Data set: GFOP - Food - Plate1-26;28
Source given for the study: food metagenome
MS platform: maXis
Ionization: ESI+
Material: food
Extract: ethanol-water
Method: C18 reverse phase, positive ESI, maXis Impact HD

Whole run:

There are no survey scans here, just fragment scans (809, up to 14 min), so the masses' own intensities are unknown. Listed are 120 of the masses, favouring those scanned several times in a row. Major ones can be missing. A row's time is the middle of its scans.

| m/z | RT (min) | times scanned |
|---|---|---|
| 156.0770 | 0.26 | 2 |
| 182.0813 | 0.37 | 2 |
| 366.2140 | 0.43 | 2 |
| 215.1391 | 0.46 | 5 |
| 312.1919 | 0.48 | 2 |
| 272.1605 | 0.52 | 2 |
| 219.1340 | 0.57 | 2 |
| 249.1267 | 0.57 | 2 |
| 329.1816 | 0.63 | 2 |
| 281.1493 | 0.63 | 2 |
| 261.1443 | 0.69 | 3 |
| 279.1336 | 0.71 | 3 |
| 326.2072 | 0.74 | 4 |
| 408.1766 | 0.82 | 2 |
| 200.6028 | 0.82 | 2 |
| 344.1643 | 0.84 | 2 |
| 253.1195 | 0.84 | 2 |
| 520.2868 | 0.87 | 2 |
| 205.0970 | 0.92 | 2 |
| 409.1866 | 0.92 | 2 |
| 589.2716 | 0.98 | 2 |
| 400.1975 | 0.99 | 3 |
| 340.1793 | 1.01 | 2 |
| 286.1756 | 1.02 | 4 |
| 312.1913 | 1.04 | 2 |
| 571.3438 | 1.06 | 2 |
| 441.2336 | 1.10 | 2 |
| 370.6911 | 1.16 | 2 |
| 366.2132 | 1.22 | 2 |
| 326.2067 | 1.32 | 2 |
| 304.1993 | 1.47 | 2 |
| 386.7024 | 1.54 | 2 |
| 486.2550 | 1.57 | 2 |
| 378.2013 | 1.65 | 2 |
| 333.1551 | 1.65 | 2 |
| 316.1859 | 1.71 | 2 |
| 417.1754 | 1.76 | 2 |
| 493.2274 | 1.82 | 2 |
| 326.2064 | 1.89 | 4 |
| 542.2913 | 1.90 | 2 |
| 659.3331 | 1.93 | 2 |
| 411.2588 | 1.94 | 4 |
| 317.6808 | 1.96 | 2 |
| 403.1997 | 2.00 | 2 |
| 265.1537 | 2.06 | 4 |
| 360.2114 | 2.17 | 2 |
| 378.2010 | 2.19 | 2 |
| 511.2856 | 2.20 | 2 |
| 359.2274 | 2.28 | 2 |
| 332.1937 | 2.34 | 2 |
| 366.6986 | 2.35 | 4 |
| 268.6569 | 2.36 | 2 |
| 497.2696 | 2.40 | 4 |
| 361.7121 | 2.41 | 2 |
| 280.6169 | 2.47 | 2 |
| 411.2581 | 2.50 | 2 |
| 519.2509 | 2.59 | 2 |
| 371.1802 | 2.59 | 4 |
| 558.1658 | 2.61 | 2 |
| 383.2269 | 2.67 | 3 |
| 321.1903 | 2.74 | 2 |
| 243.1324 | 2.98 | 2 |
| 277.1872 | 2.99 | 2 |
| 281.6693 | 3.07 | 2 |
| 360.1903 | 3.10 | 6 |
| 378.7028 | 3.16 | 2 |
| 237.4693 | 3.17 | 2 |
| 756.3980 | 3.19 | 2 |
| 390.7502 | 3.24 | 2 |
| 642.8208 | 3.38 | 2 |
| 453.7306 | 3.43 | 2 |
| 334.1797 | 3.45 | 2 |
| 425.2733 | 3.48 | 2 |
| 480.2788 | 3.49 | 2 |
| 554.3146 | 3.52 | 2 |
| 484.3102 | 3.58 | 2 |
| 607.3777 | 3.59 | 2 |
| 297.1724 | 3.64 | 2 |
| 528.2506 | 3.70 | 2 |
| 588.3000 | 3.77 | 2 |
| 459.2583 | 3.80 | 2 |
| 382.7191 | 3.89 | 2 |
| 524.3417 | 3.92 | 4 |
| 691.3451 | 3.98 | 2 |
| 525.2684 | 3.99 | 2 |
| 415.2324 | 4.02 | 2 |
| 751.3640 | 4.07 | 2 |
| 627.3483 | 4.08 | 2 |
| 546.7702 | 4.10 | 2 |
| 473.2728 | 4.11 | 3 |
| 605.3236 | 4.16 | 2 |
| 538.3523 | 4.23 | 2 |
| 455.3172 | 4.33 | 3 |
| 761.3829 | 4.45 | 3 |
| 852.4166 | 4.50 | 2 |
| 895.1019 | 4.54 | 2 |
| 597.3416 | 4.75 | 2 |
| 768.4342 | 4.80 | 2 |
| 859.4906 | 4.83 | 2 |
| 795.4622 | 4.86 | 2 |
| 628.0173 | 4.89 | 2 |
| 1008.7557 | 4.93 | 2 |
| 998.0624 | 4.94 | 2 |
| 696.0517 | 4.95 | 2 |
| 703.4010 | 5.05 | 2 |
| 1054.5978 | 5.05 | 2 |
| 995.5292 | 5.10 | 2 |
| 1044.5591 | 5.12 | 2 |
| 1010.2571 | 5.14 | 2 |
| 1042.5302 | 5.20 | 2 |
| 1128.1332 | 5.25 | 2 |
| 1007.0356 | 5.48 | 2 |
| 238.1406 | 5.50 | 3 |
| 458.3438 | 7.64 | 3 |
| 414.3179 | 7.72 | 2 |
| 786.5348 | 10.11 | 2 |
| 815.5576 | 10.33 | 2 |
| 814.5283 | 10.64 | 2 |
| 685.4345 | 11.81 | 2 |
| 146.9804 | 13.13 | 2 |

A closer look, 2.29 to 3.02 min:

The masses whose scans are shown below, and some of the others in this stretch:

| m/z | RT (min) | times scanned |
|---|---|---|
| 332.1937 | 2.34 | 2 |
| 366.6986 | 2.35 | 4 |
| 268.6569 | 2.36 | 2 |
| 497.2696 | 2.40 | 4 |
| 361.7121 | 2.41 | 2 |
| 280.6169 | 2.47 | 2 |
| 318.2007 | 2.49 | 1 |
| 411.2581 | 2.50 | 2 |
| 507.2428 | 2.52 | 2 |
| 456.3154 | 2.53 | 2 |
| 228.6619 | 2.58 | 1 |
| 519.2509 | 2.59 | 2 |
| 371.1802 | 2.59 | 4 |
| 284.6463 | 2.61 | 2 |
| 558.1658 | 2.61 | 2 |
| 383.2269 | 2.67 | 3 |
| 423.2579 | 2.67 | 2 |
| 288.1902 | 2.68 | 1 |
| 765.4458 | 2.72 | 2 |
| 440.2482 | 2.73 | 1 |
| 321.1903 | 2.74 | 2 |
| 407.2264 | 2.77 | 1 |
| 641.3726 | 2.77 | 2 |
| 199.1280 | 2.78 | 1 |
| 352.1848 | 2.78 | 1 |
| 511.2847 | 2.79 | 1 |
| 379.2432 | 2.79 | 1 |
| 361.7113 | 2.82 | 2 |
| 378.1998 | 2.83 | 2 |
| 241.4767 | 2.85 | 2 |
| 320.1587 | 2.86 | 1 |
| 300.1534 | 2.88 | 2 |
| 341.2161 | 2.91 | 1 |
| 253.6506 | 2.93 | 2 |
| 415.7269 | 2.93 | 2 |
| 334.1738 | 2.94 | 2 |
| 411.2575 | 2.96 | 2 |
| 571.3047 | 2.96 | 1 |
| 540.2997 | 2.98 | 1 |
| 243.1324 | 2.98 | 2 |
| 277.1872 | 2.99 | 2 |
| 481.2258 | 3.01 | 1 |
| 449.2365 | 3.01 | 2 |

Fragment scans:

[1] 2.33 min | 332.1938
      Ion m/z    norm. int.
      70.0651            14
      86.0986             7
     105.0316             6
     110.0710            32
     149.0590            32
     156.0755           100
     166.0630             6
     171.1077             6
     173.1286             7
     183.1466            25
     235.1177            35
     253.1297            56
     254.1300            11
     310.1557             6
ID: Small ions: 70.0651 C4H8N+. No confident formula. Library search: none.

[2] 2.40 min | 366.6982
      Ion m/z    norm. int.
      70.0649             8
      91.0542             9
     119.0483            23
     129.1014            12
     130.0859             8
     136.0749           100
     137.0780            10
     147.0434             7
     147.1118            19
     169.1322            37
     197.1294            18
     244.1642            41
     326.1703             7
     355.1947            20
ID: Small ions: 147.1118 C6H15N2O2+, 91.0542 C7H7+, 70.0649 C4H8N+. No confident formula. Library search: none.

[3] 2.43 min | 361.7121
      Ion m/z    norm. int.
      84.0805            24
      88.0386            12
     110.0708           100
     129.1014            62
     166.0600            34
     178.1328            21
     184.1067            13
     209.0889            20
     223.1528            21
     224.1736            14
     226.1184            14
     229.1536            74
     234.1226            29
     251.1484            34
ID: Small ions: 88.0386 C3H6NO2+, 84.0805 C5H10N+. No confident formula. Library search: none.

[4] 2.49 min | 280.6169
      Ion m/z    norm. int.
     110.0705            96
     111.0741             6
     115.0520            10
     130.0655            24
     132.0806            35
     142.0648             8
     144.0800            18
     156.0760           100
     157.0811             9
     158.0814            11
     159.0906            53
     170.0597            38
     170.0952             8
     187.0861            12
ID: No confident formula. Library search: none.

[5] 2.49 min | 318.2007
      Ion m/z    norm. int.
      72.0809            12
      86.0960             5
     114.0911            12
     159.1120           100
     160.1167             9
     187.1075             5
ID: C14H28N3O5+; most likely C14H27N3O5 as [M+H]+. No structure assigned. Likely class: Carboxylic acids and derivatives.
Ranked candidates for C14H27N3O5 [M+H]+: 0.15 Ser-Val-Leu, CC(C)CC(NC(=O)C(NC(=O)C(N)CO)C(C)C)C(=O)O; 0.12 Ser-Val-Ile, CCC(C)C(NC(=O)C(NC(=O)C(N)CO)C(C)C)C(=O)O; 0.73 other
Peak assignments: 72.0809 = C4H10N+; 86.0960 = C5H12N+; 114.0911 = C6H12NO+; 159.1120 = C7H15N2O2+; 187.1075 = C8H15N2O3+

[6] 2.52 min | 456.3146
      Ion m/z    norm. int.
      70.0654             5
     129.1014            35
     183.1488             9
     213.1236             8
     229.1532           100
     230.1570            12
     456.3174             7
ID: Composition C22H42N5O5+; not identified further. Likely class: Carboxylic acids and derivatives.
Peak assignments: 70.0654 = C4H8N+; 129.1014 = C6H13N2O+; 183.1488 = C10H19N2O+; 213.1236 = C10H17N2O3+; 229.1532 = C11H21N2O3+; 456.3174 = precursor

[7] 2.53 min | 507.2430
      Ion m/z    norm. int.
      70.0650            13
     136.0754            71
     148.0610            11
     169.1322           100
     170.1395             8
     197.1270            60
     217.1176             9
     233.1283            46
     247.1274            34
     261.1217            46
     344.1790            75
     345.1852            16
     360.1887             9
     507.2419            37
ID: C24H35N4O8+; most likely C24H34N4O8 as [M+H]+. No structure assigned.
Ranked candidates for C24H34N4O8 [M+H]+: 0.16 CC(C)C(NC(=O)C1CCCN1C(=O)C(N)Cc1ccc(O)cc1)C(=O)NC(CCC(=O)O)C(=O)O (in silico); 0.84 other
Peak assignments: 70.0650 = C4H8N+; 136.0754 = C8H10NO+; 148.0610 = C5H10NO4+; 169.1322 = C9H17N2O+; 197.1270 = C10H17N2O2+; 217.1176 = C9H17N2O4+; 233.1283 = C13H17N2O2+; 247.1274 = C10H19N2O5+; 261.1217 = C14H17N2O3+; 344.1790 = C15H26N3O6+; 360.1887 = C19H26N3O4+; 507.2419 = precursor

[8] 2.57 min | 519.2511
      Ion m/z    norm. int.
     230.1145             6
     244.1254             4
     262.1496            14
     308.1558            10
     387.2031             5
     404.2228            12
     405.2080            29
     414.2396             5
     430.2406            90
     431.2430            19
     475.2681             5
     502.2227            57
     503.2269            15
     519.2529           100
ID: C22H36N6NaO7+; most likely C22H36N6O7 as [M+Na]+. No structure assigned.
Ranked candidates for C22H36N6O7 [M+Na]+: 0.08 CCC(C)C(NC(=O)C1CCCN1C(=O)CN)C(=O)N1CCCC1C(=O)NC(CC(N)=O)C(=O)O; 0.03 CC(C)CC(NC(=O)C1CCCN1C(=O)CN)C(=O)N1CCCC1C(=O)NC(CC(N)=O)C(=O)O (in silico); 0.89 other
Peak assignments: 387.2031 = C20H27N4O4+; 502.2227 = C22H33N5NaO7+ (loss of NH3); 519.2529 = precursor

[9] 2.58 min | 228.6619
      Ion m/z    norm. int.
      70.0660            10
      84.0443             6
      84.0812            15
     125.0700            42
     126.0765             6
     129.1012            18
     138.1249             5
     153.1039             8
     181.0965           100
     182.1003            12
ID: No confident formula. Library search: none.

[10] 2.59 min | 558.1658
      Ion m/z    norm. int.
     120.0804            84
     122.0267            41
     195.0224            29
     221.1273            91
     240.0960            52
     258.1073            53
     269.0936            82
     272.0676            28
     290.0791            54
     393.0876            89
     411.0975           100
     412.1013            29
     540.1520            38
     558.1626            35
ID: C22H32N5O8S2+; most likely C22H31N5O8S2 as [M+H]+. No structure assigned.
Peak assignments: 122.0267 = C3H8NO2S+; 221.1273 = C12H17N2O2+; 558.1626 = precursor

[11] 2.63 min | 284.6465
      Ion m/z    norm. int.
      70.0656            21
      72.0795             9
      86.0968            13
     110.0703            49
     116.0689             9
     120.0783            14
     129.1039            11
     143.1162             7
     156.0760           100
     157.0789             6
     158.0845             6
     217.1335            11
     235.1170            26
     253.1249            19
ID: Small ions: 72.0795 C4H10N+, 70.0656 C4H8N+. No confident formula. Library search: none.

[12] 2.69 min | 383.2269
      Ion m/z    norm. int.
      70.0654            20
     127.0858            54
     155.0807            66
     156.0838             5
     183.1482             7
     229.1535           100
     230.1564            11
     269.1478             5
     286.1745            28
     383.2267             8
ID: C18H31N4O5+; most likely C18H30N4O5 as [M+H]+. No structure assigned.
Ranked candidates for C18H30N4O5 [M+H]+: 0.13 CCC(C)C(NC(=O)C1CCCN1C(=O)CNC(=O)C1CCCN1)C(=O)O (in silico); 0.05 CC(C)CC(NC(=O)C1CCCN1C(=O)CNC(=O)C1CCCN1)C(=O)O (in silico); 0.82 other
Peak assignments: 70.0654 = C4H8N+; 127.0858 = C6H11N2O+; 155.0807 = C7H11N2O2+; 183.1482 = C10H19N2O+; 229.1535 = C11H21N2O3+; 269.1478 = C13H21N2O4+; 286.1745 = C13H24N3O4+ (loss of C5H7NO); 383.2267 = precursor

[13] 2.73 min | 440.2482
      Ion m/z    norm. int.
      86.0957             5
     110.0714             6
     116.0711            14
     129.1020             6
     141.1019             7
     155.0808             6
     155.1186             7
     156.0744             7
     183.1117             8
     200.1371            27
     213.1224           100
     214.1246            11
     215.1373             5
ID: C20H34N5O6+; most likely C20H33N5O6 as [M+H]+. No structure assigned.
Ranked candidates for C20H33N5O6 [M+H]+: 0.13 CCC(C)C(NC(=O)C(N)CC(N)=O)C(=O)N1CCCC1C(=O)N1CCCC1C(=O)O (in silico); 0.87 other
Peak assignments: 86.0957 = C5H12N+; 110.0714 = C5H8N3+; 116.0711 = C5H10NO2+; 129.1020 = C6H13N2O+; 141.1019 = C7H13N2O+; 155.0808 = C7H11N2O2+; 155.1186 = C8H15N2O+; 183.1117 = C9H15N2O2+; 213.1224 = C10H17N2O3+

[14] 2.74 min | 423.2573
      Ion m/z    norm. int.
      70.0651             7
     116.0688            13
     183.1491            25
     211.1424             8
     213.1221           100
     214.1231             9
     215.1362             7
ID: C21H35N4O5+; most likely C21H34N4O5 as [M+H]+. No structure assigned.
Ranked candidates for C21H34N4O5 [M+H]+: 0.08 CCC(C)C(NC(=O)C1CCCN1)C(=O)N1CCCC1C(=O)N1CCCC1C(=O)O (in silico); 0.04 CC(C)CC(NC(=O)C1CCCN1)C(=O)N1CCCC1C(=O)N1CCCC1C(=O)O (in silico); 0.88 other
Peak assignments: 70.0651 = C4H8N+; 183.1491 = C10H19N2O+; 211.1424 = C11H19N2O2+; 213.1221 = C10H17N2O3+

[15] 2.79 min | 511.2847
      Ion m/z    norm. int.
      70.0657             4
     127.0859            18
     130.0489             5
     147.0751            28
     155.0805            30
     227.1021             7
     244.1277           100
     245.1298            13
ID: C23H39N6O7+; most likely C23H38N6O7 as [M+H]+. No structure assigned.
Ranked candidates for C23H38N6O7 [M+H]+: 0.15 CC(C)CC(NC(=O)C1CCCN1C(=O)CN)C(=O)N1CCCC1C(=O)NC(CCC(N)=O)C(=O)O (in silico); 0.85 other
Peak assignments: 70.0657 = C4H8N+; 127.0859 = C6H11N2O+; 130.0489 = C5H8NO3+; 147.0751 = C5H11N2O3+; 155.0805 = C7H11N2O2+; 244.1277 = C10H18N3O4+

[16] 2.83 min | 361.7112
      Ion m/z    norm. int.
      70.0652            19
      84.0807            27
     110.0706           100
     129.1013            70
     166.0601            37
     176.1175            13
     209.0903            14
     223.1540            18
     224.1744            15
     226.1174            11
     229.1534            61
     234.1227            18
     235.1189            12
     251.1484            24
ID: Small ions: 84.0807 C5H10N+, 70.0652 C4H8N+. No confident formula. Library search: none.

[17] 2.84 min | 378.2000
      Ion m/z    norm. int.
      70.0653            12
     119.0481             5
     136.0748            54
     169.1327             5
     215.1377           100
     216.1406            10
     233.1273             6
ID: [M+H]+ of C19H27N3O5; a weak lead is Tyr-Pro-Val, CC(C)C(NC(=O)C1CCCN1C(=O)C(N)Cc1ccc(O)cc1)C(=O)O or something close to it. Likely class: Carboxylic acids and derivatives.
Peak assignments: 70.0653 = C4H8N+; 119.0481 = C8H7O+; 136.0748 = C8H10NO+; 169.1327 = C9H17N2O+; 215.1377 = C10H19N2O3+; 233.1273 = C13H17N2O2+

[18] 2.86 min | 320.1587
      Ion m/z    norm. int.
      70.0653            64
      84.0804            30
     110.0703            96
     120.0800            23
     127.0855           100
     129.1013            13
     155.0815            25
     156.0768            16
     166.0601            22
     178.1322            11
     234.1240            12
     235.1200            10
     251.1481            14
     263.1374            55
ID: Likely Gly-Pro-Phe, NCC(=O)N1CCCC1C(=O)NC(Cc1ccccc1)C(=O)O or a close isomer (C16H21N3O4, [M+H]+).
Peak assignments: 70.0653 = C4H8N+; 84.0804 = C5H10N+; 110.0703 = C5H8N3+; 127.0855 = C6H11N2O+; 129.1013 = C6H13N2O+; 155.0815 = C7H11N2O2+; 156.0768 = C6H10N3O2+; 166.0601 = C7H8N3O2+; 178.1322 = C10H16N3+; 234.1240 = C12H16N3O2+ (loss of C4H6O2); 235.1200 = C13H17NO3+•; 263.1374 = C14H19N2O3+ (loss of C2H3NO)

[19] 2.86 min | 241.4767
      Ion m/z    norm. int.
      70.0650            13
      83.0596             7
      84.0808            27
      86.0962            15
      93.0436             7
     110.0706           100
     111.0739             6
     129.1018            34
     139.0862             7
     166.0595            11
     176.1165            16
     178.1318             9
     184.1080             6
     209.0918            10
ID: No confident formula. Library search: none.

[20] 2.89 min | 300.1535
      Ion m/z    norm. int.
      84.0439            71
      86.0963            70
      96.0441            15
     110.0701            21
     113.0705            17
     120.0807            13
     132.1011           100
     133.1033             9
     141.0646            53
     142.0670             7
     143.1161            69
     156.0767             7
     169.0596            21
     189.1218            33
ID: C13H22N3O5+; most likely C13H21N3O5 as [M+H]+. No structure assigned.
Ranked candidates for C13H21N3O5 [M+H]+: 0.15 CC(C)CC(NC(=O)CNC(=O)C1CCC(=O)N1)C(=O)O (in silico); 0.85 other
Peak assignments: 84.0439 = C4H6NO+; 86.0963 = C5H12N+; 96.0441 = C5H6NO+; 110.0701 = C5H8N3+; 113.0705 = C5H9N2O+; 132.1011 = C6H14NO2+; 141.0646 = C6H9N2O2+; 156.0767 = C6H10N3O2+; 169.0596 = C7H9N2O3+; 189.1218 = C8H17N2O3+

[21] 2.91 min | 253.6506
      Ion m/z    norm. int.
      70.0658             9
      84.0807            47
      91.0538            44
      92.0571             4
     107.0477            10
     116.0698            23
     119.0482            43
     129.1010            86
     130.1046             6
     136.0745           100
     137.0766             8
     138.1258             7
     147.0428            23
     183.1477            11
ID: No confident formula. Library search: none.

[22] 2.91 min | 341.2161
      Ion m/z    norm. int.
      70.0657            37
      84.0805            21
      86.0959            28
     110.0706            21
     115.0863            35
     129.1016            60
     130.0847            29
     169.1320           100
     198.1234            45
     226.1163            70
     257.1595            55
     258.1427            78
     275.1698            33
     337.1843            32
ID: C16H29N4O4+; most likely C16H28N4O4 as [M+H]+. No structure assigned.
Peak assignments: 70.0657 = C4H8N+; 84.0805 = C5H10N+; 86.0959 = C5H12N+; 110.0706 = C5H8N3+; 115.0863 = C5H11N2O+; 129.1016 = C6H13N2O+; 169.1320 = C9H17N2O+; 198.1234 = C9H16N3O2+; 226.1163 = C10H16N3O3+; 257.1595 = C11H21N4O3+ (loss of C5H8O); 258.1427 = C11H20N3O4+ (loss of C5H9N); 275.1698 = C11H23N4O4+ (loss of C5H6)

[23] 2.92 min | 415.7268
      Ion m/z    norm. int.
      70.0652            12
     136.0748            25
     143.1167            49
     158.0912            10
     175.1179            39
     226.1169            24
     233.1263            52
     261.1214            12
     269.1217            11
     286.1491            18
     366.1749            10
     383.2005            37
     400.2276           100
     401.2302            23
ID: Small ions: 70.0652 C4H8N+. No confident formula. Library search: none.

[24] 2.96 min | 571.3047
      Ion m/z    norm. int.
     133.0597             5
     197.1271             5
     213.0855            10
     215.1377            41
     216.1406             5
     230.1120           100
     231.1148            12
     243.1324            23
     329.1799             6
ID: C25H43N6O9+; most likely C25H42N6O9 as [M+H]+. No structure assigned. Likely class: Polypeptides.
Ranked candidates for C25H42N6O9 [M+H]+: 0.49 CCC(C)C(NC(=O)C(N)CCC(=O)O)C(=O)NC(C(=O)N1CCCC1C(=O)NC(CC(N)=O)C(=O)O)C(C)C; 0.51 other
Peak assignments: 133.0597 = C4H9N2O3+; 197.1271 = C10H17N2O2+; 213.0855 = C9H13N2O4+; 215.1377 = C10H19N2O3+; 230.1120 = C9H16N3O4+; 243.1324 = C11H19N2O4+

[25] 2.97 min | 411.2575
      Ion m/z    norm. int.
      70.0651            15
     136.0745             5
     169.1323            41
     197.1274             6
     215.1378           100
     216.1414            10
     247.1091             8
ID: C20H35N4O5+; most likely C20H34N4O5 as [M+H]+. No structure assigned.
Ranked candidates for C20H34N4O5 [M+H]+: 0.17 CC(C)C(NC(=O)C1CCCN1C(=O)C(NC(=O)C1CCCN1)C(C)C)C(=O)O (in silico); 0.04 CC(C)C(NC(=O)C1CCCN1)C(=O)OC(=O)C(NC(=O)C1CCCN1)C(C)C; 0.79 other
Peak assignments: 70.0651 = C4H8N+; 136.0745 = C8H10NO+; 169.1323 = C9H17N2O+; 197.1274 = C10H17N2O2+; 215.1378 = C10H19N2O3+

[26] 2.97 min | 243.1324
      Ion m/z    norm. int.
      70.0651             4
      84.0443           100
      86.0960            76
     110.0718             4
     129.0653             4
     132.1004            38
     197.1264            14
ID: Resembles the [M+H]+ spectrum of Pyroglutamylvaline (CC(C)C(NC(=O)C1CCC(=O)N1)C(=O)O, m/z 229.1183); the precursor differs by +CH2. That gives C11H18N2O4 ([M+H]+). Reads as one more CH2 (methylated form or homolog). The link is tentative.
Peak assignments: 70.0651 = C4H8N+; 84.0443 = C4H6NO+; 86.0960 = C5H12N+; 129.0653 = C5H9N2O2+; 132.1004 = C6H14NO2+; 197.1264 = C10H17N2O2+ (loss of CH2O2)

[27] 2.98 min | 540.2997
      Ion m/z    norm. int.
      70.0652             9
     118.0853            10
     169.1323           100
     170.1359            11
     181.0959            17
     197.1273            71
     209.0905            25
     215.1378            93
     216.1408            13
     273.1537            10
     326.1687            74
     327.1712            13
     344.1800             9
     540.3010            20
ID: C25H42N5O8+; most likely C25H41N5O8 as [M+H]+. No structure assigned.
Ranked candidates for C25H41N5O8 [M+H]+: 0.10 CC(C)C(NC(=O)C1CCCN1C(=O)C(CCC(=O)O)NC(=O)C(NC(=O)C1CCCN1)C(C)C)C(=O)O (in silico); 0.90 other
Peak assignments: 70.0652 = C4H8N+; 118.0853 = C5H12NO2+; 169.1323 = C9H17N2O+; 181.0959 = C9H13N2O2+; 197.1273 = C10H17N2O2+; 209.0905 = C10H13N2O3+; 215.1378 = C10H19N2O3+; 273.1537 = C11H21N4O4+; 326.1687 = C15H24N3O5+; 344.1800 = C15H26N3O6+; 540.3010 = precursor

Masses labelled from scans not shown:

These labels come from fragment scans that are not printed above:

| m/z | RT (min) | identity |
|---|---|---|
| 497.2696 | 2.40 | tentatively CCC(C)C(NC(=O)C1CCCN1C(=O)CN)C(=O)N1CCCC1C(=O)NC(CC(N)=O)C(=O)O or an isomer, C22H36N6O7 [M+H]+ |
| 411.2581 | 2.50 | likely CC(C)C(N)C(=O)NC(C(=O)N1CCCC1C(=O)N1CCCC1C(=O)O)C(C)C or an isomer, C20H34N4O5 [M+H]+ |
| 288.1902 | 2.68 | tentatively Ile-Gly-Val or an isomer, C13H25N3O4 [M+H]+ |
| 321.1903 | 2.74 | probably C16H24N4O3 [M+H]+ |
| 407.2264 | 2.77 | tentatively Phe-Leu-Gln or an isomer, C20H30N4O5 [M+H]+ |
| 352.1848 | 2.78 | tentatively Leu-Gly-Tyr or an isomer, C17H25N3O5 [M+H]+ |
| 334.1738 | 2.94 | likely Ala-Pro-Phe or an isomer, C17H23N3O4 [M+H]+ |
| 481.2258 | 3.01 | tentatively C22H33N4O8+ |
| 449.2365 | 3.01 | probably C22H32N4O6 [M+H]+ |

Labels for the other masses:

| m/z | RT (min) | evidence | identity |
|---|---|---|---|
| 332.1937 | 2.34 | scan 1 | not assigned |
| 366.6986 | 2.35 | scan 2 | not assigned |
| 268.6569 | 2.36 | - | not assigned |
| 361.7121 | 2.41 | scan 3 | not assigned |
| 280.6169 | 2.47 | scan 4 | not assigned |
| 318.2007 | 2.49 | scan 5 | probably C14H27N3O5 [M+H]+ |
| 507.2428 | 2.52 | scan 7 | probably C24H34N4O8 [M+H]+ |
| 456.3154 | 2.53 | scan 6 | C22H42N5O5+ |
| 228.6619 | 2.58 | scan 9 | not assigned |
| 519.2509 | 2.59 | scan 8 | probably C22H36N6O7 [M+Na]+ |
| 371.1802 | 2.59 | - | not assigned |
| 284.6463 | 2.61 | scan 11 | not assigned |
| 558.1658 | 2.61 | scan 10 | probably C22H31N5O8S2 [M+H]+ |
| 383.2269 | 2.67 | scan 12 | probably C18H30N4O5 [M+H]+ |
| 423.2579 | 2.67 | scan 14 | probably C21H34N4O5 [M+H]+ |
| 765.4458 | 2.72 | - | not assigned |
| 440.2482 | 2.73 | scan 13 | probably C20H33N5O6 [M+H]+ |
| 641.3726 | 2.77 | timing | probably [2M+H]+ of the molecule that gives 321.1903 (C16H24N4O3) |
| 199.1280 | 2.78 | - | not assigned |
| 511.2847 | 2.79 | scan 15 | probably C23H38N6O7 [M+H]+ |
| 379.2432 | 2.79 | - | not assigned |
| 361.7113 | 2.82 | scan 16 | not assigned |
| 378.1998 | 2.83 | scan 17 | tentatively Tyr-Pro-Val or an isomer, C19H27N3O5 [M+H]+ |
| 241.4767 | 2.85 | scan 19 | not assigned |
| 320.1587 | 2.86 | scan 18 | likely Gly-Pro-Phe or an isomer, C16H21N3O4 [M+H]+ |
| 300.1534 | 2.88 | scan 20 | probably C13H21N3O5 [M+H]+ |
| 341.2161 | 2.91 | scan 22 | probably C16H28N4O4 [M+H]+ |
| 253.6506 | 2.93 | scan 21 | not assigned |
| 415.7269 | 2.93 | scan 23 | not assigned |
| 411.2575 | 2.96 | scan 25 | probably C20H34N4O5 [M+H]+ |
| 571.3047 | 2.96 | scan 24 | probably C25H42N6O9 [M+H]+ |
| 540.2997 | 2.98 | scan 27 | probably C25H41N5O8 [M+H]+ |
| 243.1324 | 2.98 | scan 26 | probably C11H18N2O4 [M+H]+ |
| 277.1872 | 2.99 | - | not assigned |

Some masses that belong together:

- At 2.74 min, 2 masses probably come from one molecule, C16H24N4O3: 321.1903 [M+H]+ and 641.3726 [2M+H]+.